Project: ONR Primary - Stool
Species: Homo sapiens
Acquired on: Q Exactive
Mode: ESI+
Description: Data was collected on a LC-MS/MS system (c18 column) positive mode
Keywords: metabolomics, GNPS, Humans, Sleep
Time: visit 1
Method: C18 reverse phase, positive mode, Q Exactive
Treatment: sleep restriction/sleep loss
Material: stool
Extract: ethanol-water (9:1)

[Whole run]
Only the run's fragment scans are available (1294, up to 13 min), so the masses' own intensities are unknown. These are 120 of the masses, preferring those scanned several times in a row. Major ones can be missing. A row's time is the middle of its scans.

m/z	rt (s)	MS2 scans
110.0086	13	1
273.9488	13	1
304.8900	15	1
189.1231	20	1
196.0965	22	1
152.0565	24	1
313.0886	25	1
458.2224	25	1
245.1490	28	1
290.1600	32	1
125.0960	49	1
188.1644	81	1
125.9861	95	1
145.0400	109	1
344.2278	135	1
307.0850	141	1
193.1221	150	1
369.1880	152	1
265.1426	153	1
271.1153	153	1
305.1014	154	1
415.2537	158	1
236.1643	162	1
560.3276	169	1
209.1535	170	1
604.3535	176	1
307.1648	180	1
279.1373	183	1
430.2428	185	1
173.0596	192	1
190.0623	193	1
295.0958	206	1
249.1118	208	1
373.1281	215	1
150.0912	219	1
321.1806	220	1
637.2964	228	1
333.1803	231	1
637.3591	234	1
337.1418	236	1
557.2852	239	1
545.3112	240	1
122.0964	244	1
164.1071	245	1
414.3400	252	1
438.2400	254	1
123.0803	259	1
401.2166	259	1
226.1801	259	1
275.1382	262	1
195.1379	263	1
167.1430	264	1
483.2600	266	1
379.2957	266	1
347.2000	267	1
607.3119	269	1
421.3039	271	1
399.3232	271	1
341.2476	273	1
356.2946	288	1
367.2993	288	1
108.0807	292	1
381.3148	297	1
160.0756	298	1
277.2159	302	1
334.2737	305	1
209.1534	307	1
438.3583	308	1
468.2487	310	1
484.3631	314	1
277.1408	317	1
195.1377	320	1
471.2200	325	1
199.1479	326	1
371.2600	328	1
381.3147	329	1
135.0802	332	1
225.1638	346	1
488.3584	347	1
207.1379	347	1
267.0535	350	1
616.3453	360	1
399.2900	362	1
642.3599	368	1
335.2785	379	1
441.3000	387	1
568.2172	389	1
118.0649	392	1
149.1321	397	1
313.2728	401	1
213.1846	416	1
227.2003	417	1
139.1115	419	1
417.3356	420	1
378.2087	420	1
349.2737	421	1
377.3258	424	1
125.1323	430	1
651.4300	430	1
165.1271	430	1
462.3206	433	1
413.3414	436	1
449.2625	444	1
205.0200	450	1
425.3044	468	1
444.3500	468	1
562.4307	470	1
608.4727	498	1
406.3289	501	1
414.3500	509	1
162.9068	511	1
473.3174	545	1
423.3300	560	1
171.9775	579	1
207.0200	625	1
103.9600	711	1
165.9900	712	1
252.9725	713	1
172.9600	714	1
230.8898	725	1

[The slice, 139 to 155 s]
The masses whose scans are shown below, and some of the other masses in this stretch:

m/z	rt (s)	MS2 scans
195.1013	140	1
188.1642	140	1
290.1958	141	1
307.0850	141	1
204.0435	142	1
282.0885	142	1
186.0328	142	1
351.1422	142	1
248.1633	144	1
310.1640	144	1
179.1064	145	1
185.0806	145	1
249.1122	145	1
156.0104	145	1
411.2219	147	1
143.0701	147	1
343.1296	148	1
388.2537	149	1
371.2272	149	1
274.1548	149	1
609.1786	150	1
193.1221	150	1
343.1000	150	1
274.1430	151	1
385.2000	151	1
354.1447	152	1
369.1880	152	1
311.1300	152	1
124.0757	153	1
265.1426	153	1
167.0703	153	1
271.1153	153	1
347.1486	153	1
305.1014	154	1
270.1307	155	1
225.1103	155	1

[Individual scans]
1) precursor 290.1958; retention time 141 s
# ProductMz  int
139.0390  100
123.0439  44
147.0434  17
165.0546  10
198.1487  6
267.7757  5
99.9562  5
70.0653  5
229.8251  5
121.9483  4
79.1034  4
Best ion formula, uncertain: C14H28NO5+. This scan alone may not settle the call.
Peak assignments:
- m/z 70.0653 C4H8N+
- m/z 123.0439 C7H7O2+
- m/z 139.0390 C7H7O3+
- m/z 147.0434 C9H7O2+
- m/z 198.1487 C11H20NO2+ (C3H8O3 lost)

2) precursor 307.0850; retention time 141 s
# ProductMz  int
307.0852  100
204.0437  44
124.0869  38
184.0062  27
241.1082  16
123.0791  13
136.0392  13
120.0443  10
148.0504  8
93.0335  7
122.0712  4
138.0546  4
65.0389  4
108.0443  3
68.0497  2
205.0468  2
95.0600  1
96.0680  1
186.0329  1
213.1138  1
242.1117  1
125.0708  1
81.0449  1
Likely Cc1cc(C)nc(NS(=O)(=O)c2ccc(NC=O)cc2)n1 (C13H14N4O3S, [M+H]+).
Peak assignments:
- m/z 65.0389 C5H5+
- m/z 68.0497 C4H6N+
- m/z 93.0335 C6H5O+
- m/z 108.0443 C6H6NO+
- m/z 120.0443 C7H6NO+ from *c1ccc(NC=O)cc1
- m/z 122.0712 C6H8N3+ from *Nc1nc(C)cc(C)n1
- m/z 123.0791 C6H9N3+•
- m/z 124.0869 C6H10N3+ from *Nc1nc(C)cc(C)n1
- m/z 136.0392 C7H6NO2+
- m/z 138.0546 C7H8NO2+
- m/z 148.0504 C7H6N3O+
- m/z 184.0062 C7H6NO3S+ from *S(=O)(=O)c1ccc(NC=O)cc1
- m/z 204.0437 C6H10N3O3S+
- m/z 241.1082 C13H13N4O+ (H2O2S lost)
- m/z 307.0852 precursor
Possible structures for C13H14N4O3S [M+H]+ (probability):
- Cc1cc(C)nc(NS(=O)(=O)c2ccc(NC=O)cc2)n1, p=73%
- other, p=27%

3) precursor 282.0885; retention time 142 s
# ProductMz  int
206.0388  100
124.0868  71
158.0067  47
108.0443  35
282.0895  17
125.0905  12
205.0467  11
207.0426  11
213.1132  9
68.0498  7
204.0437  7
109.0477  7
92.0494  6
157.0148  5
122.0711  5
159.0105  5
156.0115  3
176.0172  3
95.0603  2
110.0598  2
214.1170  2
Low-mass fragments fit 124.0868 C6H10N3+, 108.0443 C6H6NO+, 92.0494 C6H6N+, 68.0498 C4H6N+.

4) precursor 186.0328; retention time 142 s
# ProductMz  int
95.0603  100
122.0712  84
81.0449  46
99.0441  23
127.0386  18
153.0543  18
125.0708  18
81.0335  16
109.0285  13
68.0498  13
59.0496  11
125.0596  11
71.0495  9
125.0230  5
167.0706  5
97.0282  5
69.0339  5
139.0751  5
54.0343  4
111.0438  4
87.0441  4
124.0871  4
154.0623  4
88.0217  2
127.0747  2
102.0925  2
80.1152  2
The ion is C6H8N3O2S+. This scan alone may not settle the call.
Peak assignments:
- m/z 54.0343 C3H4N+
- m/z 59.0496 C3H7O+
- m/z 68.0498 C4H6N+
- m/z 69.0339 C4H5O+
- m/z 71.0495 C4H7O+
- m/z 81.0335 C5H5O+
- m/z 81.0449 C4H5N2+
- m/z 87.0441 C4H7O2+ (C2HN3S lost)
- m/z 95.0603 C5H7N2+ (CHNO2S lost)
- m/z 97.0282 C5H5O2+ (CH3N3S lost)
- m/z 99.0441 C5H7O2+ (CHN3S lost)
- m/z 122.0712 C6H8N3+ (O2S lost)
- m/z 127.0386 C4H5N3O2+•

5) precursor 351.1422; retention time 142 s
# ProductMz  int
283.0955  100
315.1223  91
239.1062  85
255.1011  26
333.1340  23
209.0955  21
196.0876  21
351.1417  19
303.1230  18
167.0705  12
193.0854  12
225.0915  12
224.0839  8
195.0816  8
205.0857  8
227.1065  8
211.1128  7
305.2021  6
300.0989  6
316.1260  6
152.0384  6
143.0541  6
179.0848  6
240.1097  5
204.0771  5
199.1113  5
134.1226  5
Precursor loses 2 H2O to 315.1223. Candidate ion formulas, none certain: C18H23O7+, score 0.82. The first would be C18H22O7 as [M+H]+. Assuming C18H23O7+: assigned ions: 333.1340 C18H21O6+, 315.1223 C18H19O5+, 303.1230 C17H19O5+, 283.0955 C17H15O4+, 255.1011 C16H15O3+, 239.1062 C16H15O2+, 227.1065 C15H15O2+, 225.0915 C15H13O2+, 209.0955 C15H13O+, 205.0857 C12H13O3+, 199.1113 C14H15O+, 193.0854 C11H13O3+, 179.0848 C14H11+, 167.0705 C9H11O3+.

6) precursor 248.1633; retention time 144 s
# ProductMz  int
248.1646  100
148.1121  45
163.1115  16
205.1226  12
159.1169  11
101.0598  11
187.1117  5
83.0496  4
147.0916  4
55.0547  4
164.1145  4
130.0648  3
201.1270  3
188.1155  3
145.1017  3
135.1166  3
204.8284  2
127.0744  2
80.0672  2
Low-mass fragments fit 163.1115 C11H15O+, 159.1169 C12H15+, 148.1121 C10H14N+, 145.1017 C11H13+, 135.1166 C10H15+, 130.0648 C9H8N+, 101.0598 C5H9O2+, 83.0496 C5H7O+, 55.0547 C4H7+. Candidate ion formulas, none certain: C15H22NO2+, score 0.45.

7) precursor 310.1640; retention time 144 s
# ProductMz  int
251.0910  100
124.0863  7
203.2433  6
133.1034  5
Best ion formula, uncertain: C16H24NO5+.
Peak assignments:
- m/z 251.0910 C13H15O5+ (C3H9N lost)

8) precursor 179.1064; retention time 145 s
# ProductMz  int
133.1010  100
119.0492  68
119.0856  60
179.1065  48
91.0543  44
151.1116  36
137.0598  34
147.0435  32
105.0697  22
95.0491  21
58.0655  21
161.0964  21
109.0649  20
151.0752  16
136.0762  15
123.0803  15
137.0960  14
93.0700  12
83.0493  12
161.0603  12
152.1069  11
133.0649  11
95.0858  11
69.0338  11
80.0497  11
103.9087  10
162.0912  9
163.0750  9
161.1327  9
Ion C11H15O2+, likely [M+H]+ of C11H14O2; structure open.
Peak assignments:
- m/z 69.0338 C4H5O+
- m/z 83.0493 C5H7O+ (C6H8O lost)
- m/z 91.0543 C7H7+ (C4H8O2 lost)
- m/z 93.0700 C7H9+ (C4H6O2 lost)
- m/z 95.0491 C6H7O+ (C5H8O lost)
- m/z 95.0858 C7H11+ (C4H4O2 lost)
- m/z 105.0697 C8H9+ (C3H6O2 lost)
- m/z 109.0649 C7H9O+ (C4H6O lost)
- m/z 119.0492 C8H7O+ (C3H8O lost)
- m/z 119.0856 C9H11+ (C2H4O2 lost)
- m/z 123.0803 C8H11O+ (C3H4O lost)
- m/z 133.0649 C9H9O+ (C2H6O lost)
- m/z 133.1010 C10H13+ (CH2O2 lost)
- m/z 137.0598 C8H9O2+ (C3H6 lost)
- m/z 137.0960 C9H13O+ (C2H2O lost)
- m/z 151.0752 C9H11O2+ (C2H4 lost)
- m/z 151.1116 C10H15O+ (CO lost)
- m/z 161.0964 C11H13O+ (H2O lost)
- m/z 163.0750 C10H11O2+ (CH4 lost)
- m/z 179.1065 precursor
Possible structures (probability):
- Loliolide, CC1(C)CC(O)CC2(C)OC(=O)C=C12 as [M+H-H2O]+, p=19%
- 4a,7-dimethyl-6,8a-dihydro-5H-chromen-2-one, CC1=CC2OC(=O)C=CC2(C)CC1 as [M+H]+, p=4%
- other, p=77%

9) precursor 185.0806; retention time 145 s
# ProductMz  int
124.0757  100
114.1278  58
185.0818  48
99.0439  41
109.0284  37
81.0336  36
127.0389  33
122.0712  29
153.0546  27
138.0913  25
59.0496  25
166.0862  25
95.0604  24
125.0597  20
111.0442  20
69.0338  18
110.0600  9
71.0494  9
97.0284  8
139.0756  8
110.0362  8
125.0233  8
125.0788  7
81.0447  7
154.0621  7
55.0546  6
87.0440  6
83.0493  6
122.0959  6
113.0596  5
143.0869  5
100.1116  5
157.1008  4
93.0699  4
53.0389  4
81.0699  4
The ion is C9H13O4+.

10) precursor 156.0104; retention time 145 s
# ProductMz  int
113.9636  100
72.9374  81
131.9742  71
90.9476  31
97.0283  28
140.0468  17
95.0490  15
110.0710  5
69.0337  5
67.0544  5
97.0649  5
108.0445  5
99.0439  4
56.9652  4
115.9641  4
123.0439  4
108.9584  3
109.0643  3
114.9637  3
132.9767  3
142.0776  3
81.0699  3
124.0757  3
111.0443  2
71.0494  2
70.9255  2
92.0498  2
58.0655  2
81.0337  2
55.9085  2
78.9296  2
Reads as iron adduct ion (FeC5H10NO+).

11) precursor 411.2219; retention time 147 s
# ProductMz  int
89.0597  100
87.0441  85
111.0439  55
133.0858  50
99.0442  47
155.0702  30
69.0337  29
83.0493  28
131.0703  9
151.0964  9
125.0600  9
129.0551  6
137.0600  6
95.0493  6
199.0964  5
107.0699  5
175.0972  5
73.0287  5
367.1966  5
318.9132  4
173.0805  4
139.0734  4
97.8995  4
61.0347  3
Ion C18H35O10+, likely [M+H]+ of C18H34O10; structure open.
Peak assignments:
- m/z 69.0337 C4H5O+
- m/z 73.0287 C3H5O2+
- m/z 83.0493 C5H7O+
- m/z 87.0441 C4H7O2+
- m/z 89.0597 C4H9O2+
- m/z 95.0493 C6H7O+
- m/z 99.0442 C5H7O2+
- m/z 107.0699 C4H11O3+
- m/z 111.0439 C6H7O2+
- m/z 125.0600 C7H9O2+
- m/z 129.0551 C6H9O3+
- m/z 131.0703 C6H11O3+
- m/z 133.0858 C6H13O3+
- m/z 137.0600 C8H9O2+
- m/z 151.0964 C6H15O4+
- m/z 155.0702 C8H11O3+
- m/z 173.0805 C8H13O4+
- m/z 175.0972 C8H15O4+
- m/z 199.0964 C10H15O4+
- m/z 367.1966 C16H31O9+ (C2H4O lost)
Possible structures for C18H34O10 [M+H]+ (probability):
- OCCOCCOCCOC1COC2C(OCCOCCOCCO)COC12 (in silico), p=10%
- other, p=90%

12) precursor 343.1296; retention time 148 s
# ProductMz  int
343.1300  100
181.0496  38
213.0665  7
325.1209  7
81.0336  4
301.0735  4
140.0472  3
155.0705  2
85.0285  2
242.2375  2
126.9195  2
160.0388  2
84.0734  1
Low-mass fragments fit 155.0705 C8H11O3+, 81.0336 C5H5O+. Candidate ion formulas, none certain: C18H19N2O5+, score 0.24.

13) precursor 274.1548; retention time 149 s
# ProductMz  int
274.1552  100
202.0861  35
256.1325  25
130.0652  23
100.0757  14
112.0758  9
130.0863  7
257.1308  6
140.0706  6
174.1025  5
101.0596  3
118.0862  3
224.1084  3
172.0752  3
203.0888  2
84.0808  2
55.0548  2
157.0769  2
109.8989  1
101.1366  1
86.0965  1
Best ion formula, uncertain: C15H20N3O2+.
Peak assignments:
- m/z 55.0548 C4H7+
- m/z 84.0808 C5H10N+
- m/z 100.0757 C5H10NO+
- m/z 101.0596 C5H9O2+
- m/z 112.0758 C6H10NO+
- m/z 118.0862 C5H12NO2+
- m/z 130.0652 C9H8N+
- m/z 130.0863 C6H12NO2+
- m/z 140.0706 C7H10NO2+
- m/z 157.0769 C10H9N2+
- m/z 172.0752 C11H10NO+
- m/z 174.1025 C10H12N3+
- m/z 202.0861 C12H12NO2+ (C3H8N2 lost)
- m/z 274.1552 precursor

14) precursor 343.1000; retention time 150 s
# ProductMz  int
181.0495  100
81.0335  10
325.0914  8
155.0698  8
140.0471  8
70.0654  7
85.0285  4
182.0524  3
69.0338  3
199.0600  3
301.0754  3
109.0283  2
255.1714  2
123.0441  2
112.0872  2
[M+H-H2O]+ of C15H20O10; a weak lead is COc1cc(C(=O)OCC2OC(O)C(O)C(O)C2O)cc(OC)c1O or something close to it. Likely class: Tannins.
Peak assignments:
- m/z 81.0335 C5H5O+
- m/z 85.0285 C4H5O2+
- m/z 155.0698 C8H11O3+
- m/z 181.0495 C9H9O4+
- m/z 325.0914 C15H17O8+ (H2O lost)
Possible structures for C15H20O10 [M+H-H2O]+ (probability):
- COc1cc(C(=O)OCC2OC(O)C(O)C(O)C2O)cc(OC)c1O, p=37%
- Benzoic acid + 1O, 2MeO, O-Hex, COc1cc(C(=O)OC2OC(CO)C(O)C(O)C2O)cc(OC)c1O, p=4%
- other, p=59%

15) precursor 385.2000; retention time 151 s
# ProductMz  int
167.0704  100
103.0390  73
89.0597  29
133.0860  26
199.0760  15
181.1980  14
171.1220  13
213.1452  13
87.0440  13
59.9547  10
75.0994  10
Candidate ion formulas, none certain: C23H29O5+, score 0.72. Assuming C23H29O5+: assigned product ions: 199.0760 C13H11O2+, 167.0704 C9H11O3+, 103.0390 C4H7O3+, 87.0440 C4H7O2+.

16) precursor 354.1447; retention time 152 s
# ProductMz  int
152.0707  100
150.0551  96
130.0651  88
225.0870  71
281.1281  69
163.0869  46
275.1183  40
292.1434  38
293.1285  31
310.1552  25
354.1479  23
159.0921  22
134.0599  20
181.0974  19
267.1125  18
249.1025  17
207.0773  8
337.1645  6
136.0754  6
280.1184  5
Ion C19H20N3O4+, likely [M+H]+ of C19H19N3O4; structure open.
Peak assignments:
- m/z 130.0651 C9H8N+
- m/z 134.0599 C8H8NO+
- m/z 136.0754 C8H10NO+
- m/z 150.0551 C8H8NO2+
- m/z 152.0707 C8H10NO2+
- m/z 159.0921 C10H11N2+
- m/z 163.0869 C9H11N2O+
- m/z 181.0974 C9H13N2O2+
- m/z 207.0773 C10H11N2O3+
- m/z 225.0870 C10H13N2O4+
- m/z 249.1025 C16H13N2O+
- m/z 267.1125 C16H15N2O2+ (C3H5NO2 lost)
- m/z 275.1183 C18H15N2O+ (CH5NO3 lost)
- m/z 281.1281 C17H17N2O2+ (C2H3NO2 lost)
- m/z 292.1434 C18H18N3O+ (CH2O3 lost)
- m/z 293.1285 C18H17N2O2+ (CH3NO2 lost)
- m/z 310.1552 C18H20N3O2+ (CO2 lost)
- m/z 354.1479 precursor
Possible structures for C19H19N3O4 [M+H]+ (probability):
- Cc1ncc(CO)c(C2NC(C(=O)O)Cc3c2[nH]c2ccccc32)c1O, p=46%
- Cc1ncc(CO)c(C=NC(Cc2c[nH]c3ccccc23)C(=O)O)c1O, p=9%
- O=C(O)C1=CC(=CC=NC(Cc2c[nH]c3ccccc23)C(=O)O)CCN1, p=3%
- other, p=42%

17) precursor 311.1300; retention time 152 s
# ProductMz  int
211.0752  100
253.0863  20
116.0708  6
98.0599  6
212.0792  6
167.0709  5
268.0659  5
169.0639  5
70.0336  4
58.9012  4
Low-mass fragments fit 98.0599 C5H8NO+.

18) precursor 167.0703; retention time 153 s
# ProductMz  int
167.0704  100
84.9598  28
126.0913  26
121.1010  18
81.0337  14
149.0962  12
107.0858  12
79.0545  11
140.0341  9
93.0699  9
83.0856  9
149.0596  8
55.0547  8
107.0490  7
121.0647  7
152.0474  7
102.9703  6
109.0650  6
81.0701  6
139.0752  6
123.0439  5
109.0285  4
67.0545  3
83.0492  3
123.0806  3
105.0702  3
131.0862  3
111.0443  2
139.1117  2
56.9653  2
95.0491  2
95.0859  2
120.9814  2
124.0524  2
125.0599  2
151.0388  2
The ion is C9H11O3+.
Peak assignments:
- m/z 55.0547 C4H7+
- m/z 67.0545 C5H7+
- m/z 79.0545 C6H7+ (C3H4O3 lost)
- m/z 81.0337 C5H5O+ (C4H6O2 lost)
- m/z 81.0701 C6H9+ (C3H2O3 lost)
- m/z 83.0492 C5H7O+ (C4H4O2 lost)
- m/z 83.0856 C6H11+ (C3O3 lost)
- m/z 93.0699 C7H9+ (C2H2O3 lost)
- m/z 95.0491 C6H7O+ (C3H4O2 lost)
- m/z 95.0859 C7H11+ (C2O3 lost)
- m/z 105.0702 C8H9+ (CH2O3 lost)
- m/z 107.0490 C7H7O+ (C2H4O2 lost)
- m/z 109.0285 C6H5O2+ (C3H6O lost)
- m/z 109.0650 C7H9O+ (C2H2O2 lost)
- m/z 111.0443 C6H7O2+ (C3H4O lost)
- m/z 121.0647 C8H9O+ (CH2O2 lost)
- m/z 123.0439 C7H7O2+ (C2H4O lost)
- m/z 123.0806 C8H11O+ (CO2 lost)
- m/z 125.0599 C7H9O2+ (C2H2O lost)
- m/z 139.0752 C8H11O2+ (CO lost)
- m/z 149.0596 C9H9O2+ (H2O lost)
- m/z 151.0388 C8H7O3+ (CH4 lost)
- m/z 152.0474 C8H8O3+•
- m/z 167.0704 precursor
Possible structures for C9H10O3 [M+H]+ (probability):
- methyltetrahydrophthalic anhydride, CC12CC=CCC1C(=O)OC2=O, p=8%
- 2,4-Dimethoxybenzaldehyde, COc1ccc(C=O)c(OC)c1, p=3%
- other, p=89%

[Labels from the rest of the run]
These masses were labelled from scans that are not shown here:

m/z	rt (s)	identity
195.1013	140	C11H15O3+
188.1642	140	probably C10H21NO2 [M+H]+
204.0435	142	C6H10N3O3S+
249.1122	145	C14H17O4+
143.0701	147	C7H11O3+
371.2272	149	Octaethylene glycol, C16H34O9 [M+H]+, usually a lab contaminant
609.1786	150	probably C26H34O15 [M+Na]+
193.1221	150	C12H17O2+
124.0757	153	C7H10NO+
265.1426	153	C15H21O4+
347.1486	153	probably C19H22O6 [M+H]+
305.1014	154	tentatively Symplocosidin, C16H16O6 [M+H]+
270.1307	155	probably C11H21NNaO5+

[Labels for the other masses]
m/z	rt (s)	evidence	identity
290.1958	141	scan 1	tentatively C14H28NO5+
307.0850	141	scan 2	likely Cc1cc(C)nc(NS(=O)(=O)c2ccc(NC=O)cc2)n1, C13H14N4O3S [M+H]+
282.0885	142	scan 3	unlabelled
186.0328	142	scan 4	probably C6H8N3O2S+
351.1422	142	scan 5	unlabelled
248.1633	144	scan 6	unlabelled
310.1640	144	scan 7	tentatively C16H24NO5+
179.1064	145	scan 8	probably C11H14O2 [M+H]+
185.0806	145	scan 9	probably C9H13O4+
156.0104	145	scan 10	probably an iron adduct ion
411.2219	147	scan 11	probably C18H34O10 [M+H]+, in a PEG-type series, so probably a contaminant
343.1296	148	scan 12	unlabelled
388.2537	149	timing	probably [M+NH4]+ of the molecule that gives 371.2272 (Octaethylene glycol), usually a lab contaminant
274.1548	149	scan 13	tentatively C15H20N3O2+
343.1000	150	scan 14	tentatively COc1cc(C(=O)OCC2OC(O)C(O)C(O)C2O)cc(OC)c1O or an isomer, C15H20O10 [M+H-H2O]+
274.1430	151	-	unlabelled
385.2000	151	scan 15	unlabelled
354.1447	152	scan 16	probably C19H19N3O4 [M+H]+
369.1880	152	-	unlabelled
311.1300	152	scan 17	unlabelled
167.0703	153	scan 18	C9H11O3+
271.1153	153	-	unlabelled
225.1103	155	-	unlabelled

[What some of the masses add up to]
- At 149 s, 2 masses probably come from one molecule, Octaethylene glycol (C16H34O9), usually a lab contaminant: 371.2272 [M+H]+ and 388.2537 [M+NH4]+.